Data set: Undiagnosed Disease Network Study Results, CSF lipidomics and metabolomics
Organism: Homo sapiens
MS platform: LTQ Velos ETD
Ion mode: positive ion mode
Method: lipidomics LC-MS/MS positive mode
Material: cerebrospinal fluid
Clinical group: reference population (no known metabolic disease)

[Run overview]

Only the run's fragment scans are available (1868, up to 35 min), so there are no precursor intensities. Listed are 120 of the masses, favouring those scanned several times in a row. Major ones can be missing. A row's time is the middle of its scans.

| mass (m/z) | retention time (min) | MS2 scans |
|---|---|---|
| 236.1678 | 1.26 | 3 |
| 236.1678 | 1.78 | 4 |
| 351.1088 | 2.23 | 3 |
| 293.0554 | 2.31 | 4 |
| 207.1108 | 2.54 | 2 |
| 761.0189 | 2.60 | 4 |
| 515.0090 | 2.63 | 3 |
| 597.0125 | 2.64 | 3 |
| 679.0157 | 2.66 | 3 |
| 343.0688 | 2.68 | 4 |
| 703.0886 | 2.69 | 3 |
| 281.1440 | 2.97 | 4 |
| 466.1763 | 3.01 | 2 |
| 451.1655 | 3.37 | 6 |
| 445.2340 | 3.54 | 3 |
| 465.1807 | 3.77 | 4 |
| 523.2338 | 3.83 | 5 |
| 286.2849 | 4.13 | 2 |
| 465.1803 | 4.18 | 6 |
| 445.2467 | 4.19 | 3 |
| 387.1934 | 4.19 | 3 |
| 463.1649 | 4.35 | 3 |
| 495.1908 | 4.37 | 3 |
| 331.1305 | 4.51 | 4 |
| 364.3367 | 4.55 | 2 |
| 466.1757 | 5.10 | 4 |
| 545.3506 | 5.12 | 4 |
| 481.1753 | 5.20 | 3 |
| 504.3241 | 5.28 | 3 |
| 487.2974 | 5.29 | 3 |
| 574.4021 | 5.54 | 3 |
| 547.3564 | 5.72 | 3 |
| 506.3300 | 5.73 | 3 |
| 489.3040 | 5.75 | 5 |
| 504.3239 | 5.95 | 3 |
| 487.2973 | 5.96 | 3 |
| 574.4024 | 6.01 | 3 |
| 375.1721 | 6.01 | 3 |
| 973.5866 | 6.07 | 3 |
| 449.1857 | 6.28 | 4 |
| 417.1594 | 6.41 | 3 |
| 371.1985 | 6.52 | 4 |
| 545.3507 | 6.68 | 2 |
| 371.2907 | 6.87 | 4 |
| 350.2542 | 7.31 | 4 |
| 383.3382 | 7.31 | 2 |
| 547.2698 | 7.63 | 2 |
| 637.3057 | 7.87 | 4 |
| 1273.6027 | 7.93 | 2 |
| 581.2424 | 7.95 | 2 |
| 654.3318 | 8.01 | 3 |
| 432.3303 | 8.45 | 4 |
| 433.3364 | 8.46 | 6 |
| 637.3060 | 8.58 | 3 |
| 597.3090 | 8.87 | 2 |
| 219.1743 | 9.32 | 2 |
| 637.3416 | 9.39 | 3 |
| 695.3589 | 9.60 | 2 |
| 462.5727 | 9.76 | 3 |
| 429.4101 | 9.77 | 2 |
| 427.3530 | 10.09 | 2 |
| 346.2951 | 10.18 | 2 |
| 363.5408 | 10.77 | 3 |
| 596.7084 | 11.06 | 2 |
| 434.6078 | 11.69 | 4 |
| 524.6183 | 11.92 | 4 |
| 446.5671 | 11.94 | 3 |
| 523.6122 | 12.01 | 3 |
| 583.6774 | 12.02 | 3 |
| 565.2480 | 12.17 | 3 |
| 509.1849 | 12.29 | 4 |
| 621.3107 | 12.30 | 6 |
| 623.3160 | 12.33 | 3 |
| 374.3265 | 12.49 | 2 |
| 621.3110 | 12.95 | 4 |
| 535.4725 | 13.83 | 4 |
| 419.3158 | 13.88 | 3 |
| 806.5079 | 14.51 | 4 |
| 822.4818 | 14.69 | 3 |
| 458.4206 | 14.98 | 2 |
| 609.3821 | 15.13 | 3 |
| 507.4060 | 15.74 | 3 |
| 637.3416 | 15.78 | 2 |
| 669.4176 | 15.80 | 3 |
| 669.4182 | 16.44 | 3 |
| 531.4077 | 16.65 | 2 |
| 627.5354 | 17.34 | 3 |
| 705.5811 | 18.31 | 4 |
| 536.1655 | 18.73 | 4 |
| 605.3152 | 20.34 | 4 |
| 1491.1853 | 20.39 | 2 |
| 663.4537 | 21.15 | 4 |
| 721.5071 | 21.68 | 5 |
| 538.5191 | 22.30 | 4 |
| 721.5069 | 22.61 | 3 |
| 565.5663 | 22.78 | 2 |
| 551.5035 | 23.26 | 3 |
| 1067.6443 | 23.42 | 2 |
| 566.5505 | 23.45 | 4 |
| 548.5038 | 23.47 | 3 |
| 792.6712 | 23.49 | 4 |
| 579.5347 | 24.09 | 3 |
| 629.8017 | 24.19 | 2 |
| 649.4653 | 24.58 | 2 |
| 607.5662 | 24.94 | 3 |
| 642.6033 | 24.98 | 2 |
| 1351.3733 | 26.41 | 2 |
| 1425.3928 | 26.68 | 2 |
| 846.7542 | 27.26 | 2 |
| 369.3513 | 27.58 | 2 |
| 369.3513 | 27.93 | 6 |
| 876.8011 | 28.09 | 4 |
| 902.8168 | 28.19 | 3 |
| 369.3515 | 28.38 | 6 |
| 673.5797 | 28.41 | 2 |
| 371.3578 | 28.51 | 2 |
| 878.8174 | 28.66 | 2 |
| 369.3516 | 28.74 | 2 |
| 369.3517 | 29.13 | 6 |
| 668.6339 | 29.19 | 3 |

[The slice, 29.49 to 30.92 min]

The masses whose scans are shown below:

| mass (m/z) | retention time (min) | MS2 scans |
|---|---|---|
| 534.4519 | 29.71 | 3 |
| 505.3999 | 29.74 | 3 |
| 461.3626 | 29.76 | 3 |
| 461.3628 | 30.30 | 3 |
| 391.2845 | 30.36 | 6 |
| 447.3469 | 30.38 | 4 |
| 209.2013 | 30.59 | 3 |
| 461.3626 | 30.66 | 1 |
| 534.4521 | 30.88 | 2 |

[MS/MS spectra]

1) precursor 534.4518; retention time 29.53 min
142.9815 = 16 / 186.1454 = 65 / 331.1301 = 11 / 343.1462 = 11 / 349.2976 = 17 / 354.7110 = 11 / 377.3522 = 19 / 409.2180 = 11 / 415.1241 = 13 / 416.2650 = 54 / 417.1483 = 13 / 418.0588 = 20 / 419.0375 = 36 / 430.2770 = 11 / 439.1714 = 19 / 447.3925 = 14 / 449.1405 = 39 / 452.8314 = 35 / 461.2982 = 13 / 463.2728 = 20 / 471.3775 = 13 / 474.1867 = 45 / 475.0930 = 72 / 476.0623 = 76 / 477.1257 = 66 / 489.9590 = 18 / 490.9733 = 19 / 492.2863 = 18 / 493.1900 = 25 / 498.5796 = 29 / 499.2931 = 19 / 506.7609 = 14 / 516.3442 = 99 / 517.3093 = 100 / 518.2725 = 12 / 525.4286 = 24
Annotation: Best ion formula, uncertain: C33H60NO4+. This scan alone may not settle the call. Much of the strong signal is not assigned to this ion.

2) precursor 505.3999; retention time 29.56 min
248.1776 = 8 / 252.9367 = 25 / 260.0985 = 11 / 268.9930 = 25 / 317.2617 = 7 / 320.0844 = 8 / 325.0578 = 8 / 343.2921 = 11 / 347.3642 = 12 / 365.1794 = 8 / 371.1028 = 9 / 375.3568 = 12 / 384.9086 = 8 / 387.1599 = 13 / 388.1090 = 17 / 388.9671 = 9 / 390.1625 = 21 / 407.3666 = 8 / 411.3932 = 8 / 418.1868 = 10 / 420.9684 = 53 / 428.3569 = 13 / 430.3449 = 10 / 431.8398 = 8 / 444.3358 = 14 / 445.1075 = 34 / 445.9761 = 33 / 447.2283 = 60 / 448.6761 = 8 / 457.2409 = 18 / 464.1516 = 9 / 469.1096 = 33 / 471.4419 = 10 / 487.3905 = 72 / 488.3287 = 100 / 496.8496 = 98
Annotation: Best ion formula, uncertain: C30H53N2O4+. This scan alone may not settle the call. Much of the strong signal is not assigned to this ion.

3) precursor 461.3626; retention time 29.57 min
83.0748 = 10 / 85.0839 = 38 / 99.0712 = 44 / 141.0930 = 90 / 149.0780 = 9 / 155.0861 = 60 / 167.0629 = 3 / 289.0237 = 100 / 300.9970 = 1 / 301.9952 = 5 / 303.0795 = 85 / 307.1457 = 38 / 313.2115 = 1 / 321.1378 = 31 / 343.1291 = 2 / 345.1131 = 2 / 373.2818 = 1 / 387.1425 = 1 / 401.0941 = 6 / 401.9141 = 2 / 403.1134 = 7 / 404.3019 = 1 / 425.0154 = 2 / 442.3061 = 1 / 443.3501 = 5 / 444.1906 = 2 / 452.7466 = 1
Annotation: Best ion formula, uncertain: C29H49O4+. This scan alone may not settle the call. Much of the strong signal is not assigned to this ion.

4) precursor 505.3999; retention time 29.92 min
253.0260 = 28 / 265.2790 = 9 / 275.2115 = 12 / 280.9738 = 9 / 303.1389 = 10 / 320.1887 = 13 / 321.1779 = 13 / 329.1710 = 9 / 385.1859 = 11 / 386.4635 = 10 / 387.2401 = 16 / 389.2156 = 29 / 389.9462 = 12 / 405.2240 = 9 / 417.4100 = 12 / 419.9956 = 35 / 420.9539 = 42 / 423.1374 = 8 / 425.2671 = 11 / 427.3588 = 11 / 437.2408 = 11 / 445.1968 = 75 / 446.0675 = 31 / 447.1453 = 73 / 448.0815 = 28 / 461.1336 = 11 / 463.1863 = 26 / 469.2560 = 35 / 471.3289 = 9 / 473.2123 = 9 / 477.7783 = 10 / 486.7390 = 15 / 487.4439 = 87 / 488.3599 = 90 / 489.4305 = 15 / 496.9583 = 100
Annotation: Best ion formula, uncertain: C30H53N2O4+. This scan alone may not settle the call. Much of the strong signal is not assigned to this ion.

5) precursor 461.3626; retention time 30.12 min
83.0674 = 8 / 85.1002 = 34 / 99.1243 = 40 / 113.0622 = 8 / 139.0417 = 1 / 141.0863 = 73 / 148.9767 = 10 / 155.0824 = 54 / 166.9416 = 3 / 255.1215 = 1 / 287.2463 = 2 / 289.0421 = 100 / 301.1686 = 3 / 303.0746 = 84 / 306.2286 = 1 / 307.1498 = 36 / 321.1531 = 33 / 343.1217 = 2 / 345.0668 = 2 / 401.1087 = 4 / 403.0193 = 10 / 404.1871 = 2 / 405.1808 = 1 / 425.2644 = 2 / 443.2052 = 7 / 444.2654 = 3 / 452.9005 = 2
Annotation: Best ion formula, uncertain: C29H49O4+. This ion alone may not settle the call. Much of the strong signal is not assigned to this ion.

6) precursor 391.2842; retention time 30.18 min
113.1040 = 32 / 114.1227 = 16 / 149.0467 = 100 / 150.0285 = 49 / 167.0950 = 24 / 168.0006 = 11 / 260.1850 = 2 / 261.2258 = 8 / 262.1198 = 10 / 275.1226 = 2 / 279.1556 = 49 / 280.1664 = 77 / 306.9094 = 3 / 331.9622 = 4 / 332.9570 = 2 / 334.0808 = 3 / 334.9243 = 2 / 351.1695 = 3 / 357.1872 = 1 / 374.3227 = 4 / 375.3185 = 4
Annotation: Best ion formula, uncertain: C24H39O4+. Much of the strong signal is not assigned to this ion.

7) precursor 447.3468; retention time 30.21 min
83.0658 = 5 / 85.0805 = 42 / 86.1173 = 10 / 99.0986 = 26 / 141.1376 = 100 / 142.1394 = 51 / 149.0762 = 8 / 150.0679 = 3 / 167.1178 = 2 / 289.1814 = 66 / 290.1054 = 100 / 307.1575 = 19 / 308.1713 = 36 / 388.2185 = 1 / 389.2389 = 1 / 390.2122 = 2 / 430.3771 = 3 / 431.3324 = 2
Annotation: Likely formula C28H46O4 ([M+H]+, ion C28H47O4+). Much of the strong signal is not assigned to this ion.

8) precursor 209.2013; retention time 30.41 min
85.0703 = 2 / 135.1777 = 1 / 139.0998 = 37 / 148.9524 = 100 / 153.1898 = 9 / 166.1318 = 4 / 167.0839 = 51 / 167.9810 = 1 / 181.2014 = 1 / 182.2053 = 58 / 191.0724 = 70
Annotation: The ion is C13H25N2+. This scan alone may not settle the call. Much of the strong signal is not assigned to this ion.

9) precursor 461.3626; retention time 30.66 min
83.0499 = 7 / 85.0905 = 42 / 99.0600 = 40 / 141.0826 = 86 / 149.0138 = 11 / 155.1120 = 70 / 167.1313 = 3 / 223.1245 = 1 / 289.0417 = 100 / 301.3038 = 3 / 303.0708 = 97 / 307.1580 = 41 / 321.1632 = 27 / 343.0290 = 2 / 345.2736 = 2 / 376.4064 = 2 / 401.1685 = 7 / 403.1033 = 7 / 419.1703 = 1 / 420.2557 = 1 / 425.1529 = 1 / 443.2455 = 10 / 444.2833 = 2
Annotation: Best ion formula, uncertain: C29H49O4+. This ion alone may not settle the call. Much of the strong signal is not assigned to this ion.

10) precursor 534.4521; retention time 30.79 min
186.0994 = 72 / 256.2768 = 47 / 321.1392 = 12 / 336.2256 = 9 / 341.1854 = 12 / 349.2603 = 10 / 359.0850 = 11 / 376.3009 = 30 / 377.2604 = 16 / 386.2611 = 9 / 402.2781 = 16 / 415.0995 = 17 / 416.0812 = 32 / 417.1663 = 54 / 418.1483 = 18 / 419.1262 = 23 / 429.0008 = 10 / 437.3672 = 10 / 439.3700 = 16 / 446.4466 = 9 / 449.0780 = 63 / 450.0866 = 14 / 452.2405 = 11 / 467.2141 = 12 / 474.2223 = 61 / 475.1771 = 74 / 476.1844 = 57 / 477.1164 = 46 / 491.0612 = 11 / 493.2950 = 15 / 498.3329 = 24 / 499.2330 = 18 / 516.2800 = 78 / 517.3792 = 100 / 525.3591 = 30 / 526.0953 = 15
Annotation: Best ion formula, uncertain: C33H60NO4+. This scan alone may not settle the call. Much of the strong signal is not assigned to this ion.

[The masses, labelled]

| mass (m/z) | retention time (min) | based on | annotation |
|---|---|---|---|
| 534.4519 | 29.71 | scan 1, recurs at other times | tentatively C33H60NO4+ (the spectrum may be mixed) (perhaps background, or a peak's tail) |
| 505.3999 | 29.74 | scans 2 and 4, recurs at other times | tentatively C30H53N2O4+ (the spectrum may be mixed) (perhaps background, or a peak's tail) |
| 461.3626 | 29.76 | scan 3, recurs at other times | tentatively C29H49O4+ (the spectrum may be mixed) (perhaps background, or a peak's tail) |
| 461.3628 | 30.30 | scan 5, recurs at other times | tentatively C29H49O4+ (the spectrum may be mixed) (perhaps background, or a peak's tail) |
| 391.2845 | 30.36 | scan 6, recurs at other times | tentatively C24H39O4+ (the spectrum may be mixed) (perhaps background, or a peak's tail) |
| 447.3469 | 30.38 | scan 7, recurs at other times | probably C28H46O4 [M+H]+ (the spectrum may be mixed) (perhaps background, or a peak's tail) |
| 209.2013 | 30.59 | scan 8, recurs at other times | probably C13H25N2+ (the spectrum may be mixed) (perhaps background, or a peak's tail) |
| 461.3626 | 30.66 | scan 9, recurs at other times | tentatively C29H49O4+ (the spectrum may be mixed) (perhaps background, or a peak's tail) |
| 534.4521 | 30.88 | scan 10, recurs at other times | tentatively C33H60NO4+ (the spectrum may be mixed) (perhaps background, or a peak's tail) |